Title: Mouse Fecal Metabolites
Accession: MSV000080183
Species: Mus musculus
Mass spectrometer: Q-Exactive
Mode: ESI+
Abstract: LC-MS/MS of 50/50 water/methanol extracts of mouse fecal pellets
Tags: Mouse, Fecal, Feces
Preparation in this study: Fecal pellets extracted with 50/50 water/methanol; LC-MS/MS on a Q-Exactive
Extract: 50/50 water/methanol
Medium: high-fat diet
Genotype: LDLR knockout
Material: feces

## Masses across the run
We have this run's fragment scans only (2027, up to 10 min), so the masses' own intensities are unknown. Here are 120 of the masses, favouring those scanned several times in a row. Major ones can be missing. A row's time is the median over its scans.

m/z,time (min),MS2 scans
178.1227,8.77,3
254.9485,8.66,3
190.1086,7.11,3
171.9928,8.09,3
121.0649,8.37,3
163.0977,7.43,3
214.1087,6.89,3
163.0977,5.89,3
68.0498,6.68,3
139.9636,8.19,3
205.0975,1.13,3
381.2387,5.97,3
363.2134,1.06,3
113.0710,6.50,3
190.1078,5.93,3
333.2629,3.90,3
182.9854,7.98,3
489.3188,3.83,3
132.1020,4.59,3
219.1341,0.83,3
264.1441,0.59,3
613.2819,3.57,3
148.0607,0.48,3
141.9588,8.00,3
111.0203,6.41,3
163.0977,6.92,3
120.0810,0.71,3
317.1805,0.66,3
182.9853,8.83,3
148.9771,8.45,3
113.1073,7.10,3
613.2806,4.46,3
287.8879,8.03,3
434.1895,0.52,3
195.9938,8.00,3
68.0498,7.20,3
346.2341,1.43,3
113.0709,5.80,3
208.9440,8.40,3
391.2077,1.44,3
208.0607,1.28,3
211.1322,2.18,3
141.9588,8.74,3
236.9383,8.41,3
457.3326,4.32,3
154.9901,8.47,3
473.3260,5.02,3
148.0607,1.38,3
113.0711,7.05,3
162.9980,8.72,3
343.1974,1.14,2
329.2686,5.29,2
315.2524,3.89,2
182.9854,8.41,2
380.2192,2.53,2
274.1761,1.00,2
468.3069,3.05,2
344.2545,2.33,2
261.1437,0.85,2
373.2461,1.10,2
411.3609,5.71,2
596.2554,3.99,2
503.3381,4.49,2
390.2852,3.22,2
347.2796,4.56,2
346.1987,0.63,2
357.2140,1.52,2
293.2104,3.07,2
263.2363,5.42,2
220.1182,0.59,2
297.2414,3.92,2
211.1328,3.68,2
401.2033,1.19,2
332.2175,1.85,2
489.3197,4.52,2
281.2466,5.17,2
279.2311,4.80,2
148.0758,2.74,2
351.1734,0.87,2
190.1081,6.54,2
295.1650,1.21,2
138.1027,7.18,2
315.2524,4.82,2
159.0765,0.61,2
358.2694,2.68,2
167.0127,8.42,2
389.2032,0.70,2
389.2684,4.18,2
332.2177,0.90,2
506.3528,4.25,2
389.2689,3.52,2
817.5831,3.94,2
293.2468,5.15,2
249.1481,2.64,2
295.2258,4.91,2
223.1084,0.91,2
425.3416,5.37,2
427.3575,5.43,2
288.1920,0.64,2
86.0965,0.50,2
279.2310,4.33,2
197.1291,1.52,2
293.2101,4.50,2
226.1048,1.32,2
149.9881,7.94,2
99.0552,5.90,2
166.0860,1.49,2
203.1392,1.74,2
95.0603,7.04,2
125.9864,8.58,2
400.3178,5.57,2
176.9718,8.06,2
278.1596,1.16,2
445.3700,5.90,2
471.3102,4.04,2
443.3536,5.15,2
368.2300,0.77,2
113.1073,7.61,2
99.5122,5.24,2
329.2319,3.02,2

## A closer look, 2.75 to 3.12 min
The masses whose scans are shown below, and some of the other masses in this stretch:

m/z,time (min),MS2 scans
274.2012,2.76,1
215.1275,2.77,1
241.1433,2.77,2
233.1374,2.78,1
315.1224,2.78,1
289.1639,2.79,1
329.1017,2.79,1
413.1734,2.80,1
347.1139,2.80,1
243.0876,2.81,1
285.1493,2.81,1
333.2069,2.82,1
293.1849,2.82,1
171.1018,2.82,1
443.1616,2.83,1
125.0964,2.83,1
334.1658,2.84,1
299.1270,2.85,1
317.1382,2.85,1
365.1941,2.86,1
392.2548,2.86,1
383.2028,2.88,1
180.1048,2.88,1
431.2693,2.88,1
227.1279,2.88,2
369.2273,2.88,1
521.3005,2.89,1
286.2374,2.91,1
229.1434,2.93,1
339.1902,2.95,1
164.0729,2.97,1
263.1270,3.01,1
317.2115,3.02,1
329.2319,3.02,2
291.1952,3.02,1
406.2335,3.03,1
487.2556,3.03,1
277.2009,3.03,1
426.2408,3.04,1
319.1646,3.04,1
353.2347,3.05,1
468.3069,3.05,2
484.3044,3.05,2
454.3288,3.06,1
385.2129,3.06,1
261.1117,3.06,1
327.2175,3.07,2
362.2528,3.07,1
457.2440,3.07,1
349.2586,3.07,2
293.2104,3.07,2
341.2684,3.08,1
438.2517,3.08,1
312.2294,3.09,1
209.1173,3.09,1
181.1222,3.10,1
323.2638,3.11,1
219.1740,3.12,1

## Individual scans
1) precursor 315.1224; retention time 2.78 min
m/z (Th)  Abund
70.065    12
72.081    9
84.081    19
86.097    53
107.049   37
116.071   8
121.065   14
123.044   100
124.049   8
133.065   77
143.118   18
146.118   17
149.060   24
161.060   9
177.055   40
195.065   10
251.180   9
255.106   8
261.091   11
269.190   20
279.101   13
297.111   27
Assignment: Precursor loses H2O to 297.111, 2 H2O to 279.101, 3 H2O to 261.091. Fragments with one fitting formula: 116.071 C5H10NO2+, 86.097 C5H12N+, 84.081 C5H10N+, 72.081 C4H10N+, 70.065 C4H8N+. No confident formula. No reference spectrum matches.

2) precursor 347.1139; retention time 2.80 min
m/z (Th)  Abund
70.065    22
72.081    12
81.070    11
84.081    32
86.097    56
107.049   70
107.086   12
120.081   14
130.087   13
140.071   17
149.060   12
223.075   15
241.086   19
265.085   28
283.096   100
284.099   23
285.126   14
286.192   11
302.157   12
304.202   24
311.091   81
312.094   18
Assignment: Reads as metal adduct ion. Estimated probability 0.51.

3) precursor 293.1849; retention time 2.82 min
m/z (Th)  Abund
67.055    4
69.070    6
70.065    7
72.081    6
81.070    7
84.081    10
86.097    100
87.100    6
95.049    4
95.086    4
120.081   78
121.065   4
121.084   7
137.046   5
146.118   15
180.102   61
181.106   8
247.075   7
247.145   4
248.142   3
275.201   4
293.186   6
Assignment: [M+H]+ of C16H24N2O3; a weak lead is COC(=O)C(Cc1ccccc1)NC(=O)C(N)CC(C)C or something close to it. Estimated probability 0.66.
Peak assignments:
  293.186 C16H25N2O3+ (precursor)
  247.145 C14H19N2O2+ (C2H6O lost)
  180.102 C10H14NO2+
  146.118 C7H16NO2+
  120.081 C8H10N+
  95.086 C7H11+
  86.097 C5H12N+
  84.081 C5H10N+
  81.070 C6H9+
  72.081 C4H10N+
  70.065 C4H8N+
  69.070 C5H9+

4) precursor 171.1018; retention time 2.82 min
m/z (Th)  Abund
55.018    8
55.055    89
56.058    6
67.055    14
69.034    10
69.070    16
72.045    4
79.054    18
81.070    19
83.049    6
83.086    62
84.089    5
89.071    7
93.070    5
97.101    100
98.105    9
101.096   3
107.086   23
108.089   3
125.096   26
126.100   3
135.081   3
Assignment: The ion is C9H15O3+. Estimated probability 1.00.
Peak assignments:
  125.096 C8H13O+ (CH2O2 lost)
  107.086 C8H11+ (CH2O2 + H2O lost)
  97.101 C7H13+ (C2H2O3 lost)
  93.070 C7H9+ (C2H6O3 lost)
  83.086 C6H11+ (C3H4O3 lost)
  83.049 C5H7O+ (C4H8O2 lost)
  81.070 C6H9+ (C3H6O3 lost)
  79.054 C6H7+ (C3H8O3 lost)
  69.070 C5H9+
  69.034 C4H5O+
  67.055 C5H7+
  55.055 C4H7+
  55.018 C3H3O+

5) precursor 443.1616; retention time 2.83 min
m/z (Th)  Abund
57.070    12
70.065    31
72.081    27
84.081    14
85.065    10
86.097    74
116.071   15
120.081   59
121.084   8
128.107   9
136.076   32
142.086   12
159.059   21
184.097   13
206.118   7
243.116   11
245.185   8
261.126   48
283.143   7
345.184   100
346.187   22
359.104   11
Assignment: Likely formula C16H31N2O8PS ([M+H]+, ion C16H32N2O8PS+). This scan alone may not settle the call. Estimated probability 0.86.
Peak assignments:
  359.104 C11H24N2O7PS+ (C5H8O lost)
  345.184 C16H29N2O4S+ (H3PO4 lost)
  245.185 C12H25N2O3+
  206.118 C12H16NO2+
  184.097 C9H14NO3+
  159.059 C6H11N2OS+
  142.086 C7H12NO2+
  136.076 C8H10NO+
  128.107 C7H14NO+
  120.081 C8H10N+
  116.071 C5H10NO2+
  86.097 C5H12N+
  85.065 C5H9O+
  84.081 C5H10N+
  72.081 C4H10N+
  70.065 C4H8N+
  57.070 C4H9+

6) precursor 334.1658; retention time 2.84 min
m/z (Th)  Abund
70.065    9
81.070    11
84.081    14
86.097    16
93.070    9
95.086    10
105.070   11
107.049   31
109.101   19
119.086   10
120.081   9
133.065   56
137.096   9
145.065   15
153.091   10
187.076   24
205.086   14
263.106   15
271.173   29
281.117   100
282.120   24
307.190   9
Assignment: Likely formula C18H20O5 ([M+NH4]+, ion C18H24NO5+). Estimated probability 0.98.
Peak assignments:
  281.117 C18H17O3+ (2 H2O + NH3 lost)
  263.106 C18H15O2+
  205.086 C12H13O3+
  187.076 C12H11O2+
  153.091 C9H13O2+
  145.065 C10H9O+
  137.096 C9H13O+
  133.065 C9H9O+
  119.086 C9H11+
  109.101 C8H13+
  107.049 C7H7O+
  105.070 C8H9+
  95.086 C7H11+
  93.070 C7H9+
  81.070 C6H9+

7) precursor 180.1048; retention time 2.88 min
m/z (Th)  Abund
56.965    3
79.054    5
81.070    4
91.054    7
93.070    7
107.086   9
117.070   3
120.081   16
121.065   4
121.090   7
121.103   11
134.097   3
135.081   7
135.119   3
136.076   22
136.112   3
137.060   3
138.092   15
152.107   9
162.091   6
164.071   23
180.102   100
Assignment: No confident formula. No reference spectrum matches.

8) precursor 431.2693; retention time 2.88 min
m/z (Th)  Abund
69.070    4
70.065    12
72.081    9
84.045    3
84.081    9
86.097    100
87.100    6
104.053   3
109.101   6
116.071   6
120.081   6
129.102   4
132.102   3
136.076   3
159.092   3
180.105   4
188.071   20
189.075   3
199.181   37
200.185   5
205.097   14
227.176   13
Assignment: Likely formula C23H34N4O4 ([M+H]+, ion C23H35N4O4+). Estimated probability 0.97.
Possible structures for C23H34N4O4 [M+H]+ (probability):
  CC(C)CC(N)C(=O)NC(CC(C)C)C(=O)NC(Cc1c[nH]c2ccccc12)C(=O)O 0.17
  CCC(C)C(N)C(=O)NC(CC(C)C)C(=O)NC(Cc1c[nH]c2ccccc12)C(=O)O 0.12
  CCC(C)C(NC(=O)C(N)CC(C)C)C(=O)NC(Cc1c[nH]c2ccccc12)C(=O)O 0.10
  CCC(C)C(N)C(=O)NC(C(=O)NC(Cc1c[nH]c2ccccc12)C(=O)O)C(C)CC 0.08
  other 0.53
Peak assignments:
  227.176 C12H23N2O2+
  205.097 C11H13N2O2+
  199.181 C11H23N2O+
  188.071 C11H10NO2+
  129.102 C6H13N2O+
  120.081 C8H10N+
  116.071 C5H10NO2+
  109.101 C8H13+
  86.097 C5H12N+
  84.081 C5H10N+
  72.081 C4H10N+
  70.065 C4H8N+

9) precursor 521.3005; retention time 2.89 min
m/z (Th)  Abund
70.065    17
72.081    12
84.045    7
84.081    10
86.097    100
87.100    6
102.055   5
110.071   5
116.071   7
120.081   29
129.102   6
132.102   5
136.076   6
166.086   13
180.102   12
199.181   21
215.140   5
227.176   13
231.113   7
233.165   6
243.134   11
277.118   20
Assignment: Likely formula C26H40N4O7 ([M+H]+, ion C26H41N4O7+). This scan alone may not settle the call. Estimated probability 0.81.
Possible structures for C26H40N4O7 [M+H]+ (probability):
  CCC(C)C(N)C(=O)NC(C(=O)NC(CCC(=O)O)C(=O)NC(Cc1ccccc1)C(=O)O)C(C)CC (in silico) 0.09
  CCC(C)C(N)C(=O)NC(CC(C)C)C(=O)NC(CCC(=O)O)C(=O)NC(Cc1ccccc1)C(=O)O (in silico) 0.03
  CCC(C)C(NC(=O)C(N)CC(C)C)C(=O)NC(CCC(=O)O)C(=O)NC(Cc1ccccc1)C(=O)O (in silico) 0.03
  other 0.85
Peak assignments:
  277.118 C14H17N2O4+
  243.134 C11H19N2O4+
  233.165 C14H21N2O+
  231.113 C13H15N2O2+
  227.176 C12H23N2O2+
  215.140 C10H19N2O3+
  199.181 C11H23N2O+
  180.102 C10H14NO2+
  166.086 C9H12NO2+
  136.076 C8H10NO+
  132.102 C6H14NO2+
  129.102 C6H13N2O+
  120.081 C8H10N+
  116.071 C5H10NO2+
  110.071 C5H8N3+
  102.055 C4H8NO2+
  86.097 C5H12N+
  84.081 C5H10N+
  84.045 C4H6NO+
  72.081 C4H10N+
  70.065 C4H8N+

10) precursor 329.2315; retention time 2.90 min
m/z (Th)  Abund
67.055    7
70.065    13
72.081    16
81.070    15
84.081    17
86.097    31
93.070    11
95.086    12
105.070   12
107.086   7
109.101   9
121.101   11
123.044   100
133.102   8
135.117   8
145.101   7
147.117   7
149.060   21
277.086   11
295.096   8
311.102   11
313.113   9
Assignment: Fragments with one fitting formula: 147.117 C11H15+, 145.101 C11H13+, 135.117 C10H15+, 133.102 C10H13+, 109.101 C8H13+, 107.086 C8H11+, 105.070 C8H9+, 95.086 C7H11+, 93.070 C7H9+, 86.097 C5H12N+, 84.081 C5H10N+, 81.070 C6H9+, 72.081 C4H10N+, 70.065 C4H8N+, 67.055 C5H7+. No confident formula. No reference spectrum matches.

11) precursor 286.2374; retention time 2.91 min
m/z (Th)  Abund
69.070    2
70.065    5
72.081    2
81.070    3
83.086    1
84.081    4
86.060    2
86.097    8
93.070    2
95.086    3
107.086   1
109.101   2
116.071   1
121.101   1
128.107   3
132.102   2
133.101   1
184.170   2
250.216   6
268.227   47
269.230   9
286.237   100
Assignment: Likely formula C16H31NO3 ([M+H]+, ion C16H32NO3+). Estimated probability 0.84.
Possible structures for C16H31NO3 [M+H]+ (probability):
  CC1NC(CCCCCCCCCC(=O)O)CCC1O (in silico) 0.13
  other 0.87
Peak assignments:
  286.237 C16H32NO3+ (precursor)
  268.227 C16H30NO2+ (H2O lost)
  250.216 C16H28NO+ (2 H2O lost)
  132.102 C6H14NO2+
  128.107 C7H14NO+
  109.101 C8H13+
  95.086 C7H11+
  86.097 C5H12N+
  84.081 C5H10N+
  81.070 C6H9+
  72.081 C4H10N+
  70.065 C4H8N+

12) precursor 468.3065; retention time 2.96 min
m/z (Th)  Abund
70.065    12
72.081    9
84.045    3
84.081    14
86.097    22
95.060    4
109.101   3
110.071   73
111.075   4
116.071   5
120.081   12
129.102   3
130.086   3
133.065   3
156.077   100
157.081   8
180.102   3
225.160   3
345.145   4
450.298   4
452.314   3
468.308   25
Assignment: Likely formula C24H41N3O6 ([M+H]+, ion C24H42N3O6+). This scan alone may not settle the call. Estimated probability 0.86.
Peak assignments:
  468.308 C24H42N3O6+ (precursor)
  156.077 C6H10N3O2+
  120.081 C8H10N+
  116.071 C5H10NO2+
  110.071 C5H8N3+
  95.060 C5H7N2+
  86.097 C5H12N+
  84.081 C5H10N+
  72.081 C4H10N+
  70.065 C4H8N+

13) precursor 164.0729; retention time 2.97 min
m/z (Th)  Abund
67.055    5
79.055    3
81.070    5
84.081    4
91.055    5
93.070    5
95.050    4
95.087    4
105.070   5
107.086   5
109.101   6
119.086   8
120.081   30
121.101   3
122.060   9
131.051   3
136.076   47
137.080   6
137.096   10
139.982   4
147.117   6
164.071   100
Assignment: Fragments with one fitting formula: 91.055 C7H7+, 84.081 C5H10N+, 79.055 C6H7+, 67.055 C5H7+. No confident formula. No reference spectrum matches.

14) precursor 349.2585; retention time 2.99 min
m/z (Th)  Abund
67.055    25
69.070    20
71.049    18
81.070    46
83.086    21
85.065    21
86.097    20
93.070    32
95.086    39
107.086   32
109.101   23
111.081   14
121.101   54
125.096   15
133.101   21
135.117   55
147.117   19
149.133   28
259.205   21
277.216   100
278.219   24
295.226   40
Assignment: Precursor loses 3 H2O to 295.226. Fragments with one fitting formula: 149.133 C11H17+, 147.117 C11H15+, 135.117 C10H15+, 133.101 C10H13+, 109.101 C8H13+, 107.086 C8H11+, 95.086 C7H11+, 93.070 C7H9+, 86.097 C5H12N+, 83.086 C6H11+, 81.070 C6H9+, 69.070 C5H9+, 67.055 C5H7+. No confident formula. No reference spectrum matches.

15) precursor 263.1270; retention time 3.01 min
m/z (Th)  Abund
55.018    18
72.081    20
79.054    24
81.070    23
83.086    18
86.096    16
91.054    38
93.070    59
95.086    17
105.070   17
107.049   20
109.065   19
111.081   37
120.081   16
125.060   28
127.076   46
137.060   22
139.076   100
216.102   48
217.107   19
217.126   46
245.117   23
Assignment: Precursor loses H2O to 245.117. Fragments with one fitting formula: 120.081 C8H10N+, 105.070 C8H9+, 95.086 C7H11+, 93.070 C7H9+, 86.096 C5H12N+, 83.086 C6H11+, 81.070 C6H9+, 79.054 C6H7+, 72.081 C4H10N+, 55.018 C3H3O+. No confident formula. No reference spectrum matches.

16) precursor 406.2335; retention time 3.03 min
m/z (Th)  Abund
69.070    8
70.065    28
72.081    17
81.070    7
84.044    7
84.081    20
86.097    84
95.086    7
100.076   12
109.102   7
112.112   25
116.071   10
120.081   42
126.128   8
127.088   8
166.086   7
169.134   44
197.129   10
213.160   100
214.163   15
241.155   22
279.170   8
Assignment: Likely formula C21H31N3O5 ([M+H]+, ion C21H32N3O5+). Estimated probability 0.93.
Peak assignments:
  279.170 C15H23N2O3+
  241.155 C12H21N2O3+
  213.160 C11H21N2O2+
  197.129 C10H17N2O2+
  169.134 C9H17N2O+
  166.086 C9H12NO2+
  127.088 C6H11N2O+
  126.128 C8H16N+
  120.081 C8H10N+
  116.071 C5H10NO2+
  112.112 C7H14N+
  109.102 C8H13+
  100.076 C5H10NO+
  95.086 C7H11+
  86.097 C5H12N+
  84.081 C5H10N+
  84.044 C4H6NO+
  81.070 C6H9+
  72.081 C4H10N+
  70.065 C4H8N+
  69.070 C5H9+

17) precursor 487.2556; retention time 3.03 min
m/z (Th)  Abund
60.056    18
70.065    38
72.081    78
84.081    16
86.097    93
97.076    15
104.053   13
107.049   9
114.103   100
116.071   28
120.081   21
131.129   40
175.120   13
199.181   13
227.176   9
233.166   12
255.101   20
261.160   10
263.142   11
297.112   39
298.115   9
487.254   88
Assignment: Fragments with one fitting formula: 131.129 C5H15N4+, 120.081 C8H10N+, 116.071 C5H10NO2+, 97.076 C5H9N2+, 86.097 C5H12N+, 84.081 C5H10N+, 72.081 C4H10N+, 70.065 C4H8N+. Ranked ion formulas (unconfirmed): C25H35N4O6+ 0.34; C22H39N4O6S+ 0.09. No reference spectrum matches.

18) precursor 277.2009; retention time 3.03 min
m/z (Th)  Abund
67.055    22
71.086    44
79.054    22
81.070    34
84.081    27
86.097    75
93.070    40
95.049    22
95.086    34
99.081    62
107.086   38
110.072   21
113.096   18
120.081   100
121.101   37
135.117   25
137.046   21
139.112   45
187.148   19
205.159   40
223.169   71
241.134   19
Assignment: Precursor loses 3 H2O to 223.169. Fragments with one fitting formula: 135.117 C10H15+, 120.081 C8H10N+, 107.086 C8H11+, 95.086 C7H11+, 93.070 C7H9+, 86.097 C5H12N+, 84.081 C5H10N+, 81.070 C6H9+, 79.054 C6H7+, 71.086 C5H11+, 67.055 C5H7+. No confident formula. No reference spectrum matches.

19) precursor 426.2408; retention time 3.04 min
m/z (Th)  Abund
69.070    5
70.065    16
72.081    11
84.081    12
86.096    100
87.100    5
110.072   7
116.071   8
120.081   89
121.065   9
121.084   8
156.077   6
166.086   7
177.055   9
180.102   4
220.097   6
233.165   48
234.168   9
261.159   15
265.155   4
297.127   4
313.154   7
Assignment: Likely formula C24H31N3O4 ([M+H]+, ion C24H32N3O4+). Estimated probability 0.98.
Possible structures for C24H31N3O4 [M+H]+ (probability):
  Ile-Phe-Phe, CCC(C)C(N)C(=O)NC(Cc1ccccc1)C(=O)NC(Cc1ccccc1)C(=O)O 0.44
  Leu-Phe-Phe, CC(C)CC(N)C(=O)NC(Cc1ccccc1)C(=O)NC(Cc1ccccc1)C(=O)O 0.09
  other 0.47
Peak assignments:
  313.154 C18H21N2O3+
  297.127 C22H17O+
  261.159 C15H21N2O2+
  233.165 C14H21N2O+
  220.097 C12H14NO3+
  177.055 C10H9O3+
  166.086 C9H12NO2+
  156.077 C6H10N3O2+
  121.065 C8H9O+
  120.081 C8H10N+
  116.071 C5H10NO2+
  110.072 C5H8N3+
  86.096 C5H12N+
  84.081 C5H10N+
  72.081 C4H10N+
  70.065 C4H8N+
  69.070 C5H9+

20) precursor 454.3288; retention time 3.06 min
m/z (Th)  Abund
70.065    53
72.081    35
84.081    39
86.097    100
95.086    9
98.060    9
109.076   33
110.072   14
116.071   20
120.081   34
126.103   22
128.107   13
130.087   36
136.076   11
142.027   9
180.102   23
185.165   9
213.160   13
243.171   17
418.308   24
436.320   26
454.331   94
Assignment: Best ion formula, uncertain: C24H44N3O5+. This ion alone may not settle the call. Estimated probability 0.72.
Peak assignments:
  454.331 C24H44N3O5+ (precursor)
  436.320 C24H42N3O4+ (H2O lost)
  418.308 C24H40N3O3+ (2 H2O lost)
  243.171 C12H23N2O3+
  213.160 C11H21N2O2+
  185.165 C10H21N2O+
  180.102 C10H14NO2+
  136.076 C8H10NO+
  130.087 C6H12NO2+
  128.107 C7H14NO+
  126.103 C6H12N3+
  120.081 C8H10N+
  116.071 C5H10NO2+
  110.072 C5H8N3+
  109.076 C6H9N2+
  98.060 C5H8NO+
  95.086 C7H11+
  86.097 C5H12N+
  84.081 C5H10N+
  72.081 C4H10N+
  70.065 C4H8N+

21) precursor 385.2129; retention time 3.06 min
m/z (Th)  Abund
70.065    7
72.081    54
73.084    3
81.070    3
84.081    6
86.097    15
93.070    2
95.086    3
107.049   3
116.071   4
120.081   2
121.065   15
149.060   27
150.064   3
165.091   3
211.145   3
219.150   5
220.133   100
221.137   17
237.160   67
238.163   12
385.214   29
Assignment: The ion is C22H29N2O4+. This scan alone may not settle the call. Estimated probability 0.94.
Peak assignments:
  385.214 C22H29N2O4+ (precursor)
  237.160 C13H21N2O2+
  220.133 C13H18NO2+
  219.150 C13H19N2O+
  149.060 C9H9O2+
  121.065 C8H9O+
  116.071 C5H10NO2+
  86.097 C5H12N+
  84.081 C5H10N+
  72.081 C4H10N+
  70.065 C4H8N+

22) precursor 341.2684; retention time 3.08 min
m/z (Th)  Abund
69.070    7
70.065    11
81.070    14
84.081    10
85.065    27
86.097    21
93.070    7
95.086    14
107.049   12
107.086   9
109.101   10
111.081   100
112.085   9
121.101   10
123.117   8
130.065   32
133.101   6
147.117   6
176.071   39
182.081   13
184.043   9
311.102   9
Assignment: Fragments with one fitting formula: 133.101 C10H13+, 130.065 C9H8N+, 123.117 C9H15+, 109.101 C8H13+, 107.086 C8H11+, 95.086 C7H11+, 93.070 C7H9+, 86.097 C5H12N+, 84.081 C5H10N+, 81.070 C6H9+, 70.065 C4H8N+, 69.070 C5H9+. No confident formula. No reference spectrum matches.

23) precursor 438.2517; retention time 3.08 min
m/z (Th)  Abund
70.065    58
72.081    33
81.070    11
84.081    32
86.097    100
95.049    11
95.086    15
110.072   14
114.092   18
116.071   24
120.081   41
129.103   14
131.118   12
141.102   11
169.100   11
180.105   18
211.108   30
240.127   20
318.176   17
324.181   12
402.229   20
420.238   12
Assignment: Precursor loses 2 H2O to 402.229. Fragments with one fitting formula: 120.081 C8H10N+, 116.071 C5H10NO2+, 95.086 C7H11+, 86.097 C5H12N+, 84.081 C5H10N+, 81.070 C6H9+, 72.081 C4H10N+, 70.065 C4H8N+. No confident formula. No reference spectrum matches.

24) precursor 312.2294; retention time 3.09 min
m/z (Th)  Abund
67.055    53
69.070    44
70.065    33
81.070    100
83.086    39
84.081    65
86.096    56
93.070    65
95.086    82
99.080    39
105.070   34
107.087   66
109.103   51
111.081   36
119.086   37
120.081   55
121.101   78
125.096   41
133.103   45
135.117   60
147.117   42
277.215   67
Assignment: Ranked ion formulas (unconfirmed): C21H30NO+ 0.55; C16H30N3O3+ 0.09. If right, neutral C21H29NO, [M+H]+. If C21H30NO+: assigned product ions: 147.117 C11H15+, 135.117 C10H15+, 125.096 C8H13O+, 120.081 C8H10N+, 119.086 C9H11+, 111.081 C7H11O+, 109.103 C8H13+, 107.087 C8H11+, 105.070 C8H9+, 99.080 C6H11O+, 95.086 C7H11+, 93.070 C7H9+, 86.096 C5H12N+, 84.081 C5H10N+, 83.086 C6H11+, 81.070 C6H9+, 70.065 C4H8N+, 69.070 C5H9+, 67.055 C5H7+. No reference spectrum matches.

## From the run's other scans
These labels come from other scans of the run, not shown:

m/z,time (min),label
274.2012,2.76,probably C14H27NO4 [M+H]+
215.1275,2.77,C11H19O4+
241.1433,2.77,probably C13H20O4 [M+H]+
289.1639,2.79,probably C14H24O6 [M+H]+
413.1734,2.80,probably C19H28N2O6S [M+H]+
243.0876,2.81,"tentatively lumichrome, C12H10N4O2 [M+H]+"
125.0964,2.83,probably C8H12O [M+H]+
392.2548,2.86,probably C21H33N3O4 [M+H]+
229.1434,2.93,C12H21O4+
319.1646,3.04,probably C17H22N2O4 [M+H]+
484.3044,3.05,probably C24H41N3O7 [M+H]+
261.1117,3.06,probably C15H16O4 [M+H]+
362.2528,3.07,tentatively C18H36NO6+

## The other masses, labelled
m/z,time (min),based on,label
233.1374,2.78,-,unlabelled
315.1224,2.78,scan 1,unlabelled
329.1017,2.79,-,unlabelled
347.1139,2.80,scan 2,probably a metal adduct ion
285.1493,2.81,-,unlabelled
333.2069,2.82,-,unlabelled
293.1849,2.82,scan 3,"tentatively COC(=O)C(Cc1ccccc1)NC(=O)C(N)CC(C)C or an isomer, C16H24N2O3 [M+H]+"
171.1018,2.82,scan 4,C9H15O3+
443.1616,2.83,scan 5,probably C16H31N2O8PS [M+H]+
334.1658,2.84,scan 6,probably C18H20O5 [M+NH4]+
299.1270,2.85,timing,probably [M+H-H2O]+ of the molecule that gives 334.1658 (C18H20O5)
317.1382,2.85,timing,probably [M+H]+ of the molecule that gives 334.1658 (C18H20O5)
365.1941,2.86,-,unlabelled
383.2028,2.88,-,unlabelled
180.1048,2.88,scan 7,unlabelled
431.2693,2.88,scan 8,probably C23H34N4O4 [M+H]+
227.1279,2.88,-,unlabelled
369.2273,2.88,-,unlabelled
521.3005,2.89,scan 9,probably C26H40N4O7 [M+H]+
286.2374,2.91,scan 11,probably C16H31NO3 [M+H]+
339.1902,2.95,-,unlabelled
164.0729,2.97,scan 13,unlabelled
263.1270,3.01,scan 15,unlabelled
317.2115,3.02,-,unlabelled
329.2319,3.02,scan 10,unlabelled
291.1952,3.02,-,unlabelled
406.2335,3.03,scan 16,probably C21H31N3O5 [M+H]+
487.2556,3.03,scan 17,unlabelled
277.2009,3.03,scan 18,unlabelled
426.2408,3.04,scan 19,probably C24H31N3O4 [M+H]+
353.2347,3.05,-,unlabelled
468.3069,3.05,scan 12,probably C24H41N3O6 [M+H]+
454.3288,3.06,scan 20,tentatively C24H44N3O5+
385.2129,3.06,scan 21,probably C22H29N2O4+
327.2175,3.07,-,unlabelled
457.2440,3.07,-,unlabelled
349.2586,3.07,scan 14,unlabelled
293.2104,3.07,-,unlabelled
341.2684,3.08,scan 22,unlabelled
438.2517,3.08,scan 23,unlabelled
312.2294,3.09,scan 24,unlabelled
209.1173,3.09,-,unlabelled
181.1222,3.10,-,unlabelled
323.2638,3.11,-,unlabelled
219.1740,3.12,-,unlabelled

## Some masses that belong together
- At 2.84 min, 3 masses probably come from one molecule, C18H20O5: 334.1658 [M+NH4]+, 317.1382 [M+H]+ and 299.1270 [M+H-H2O]+.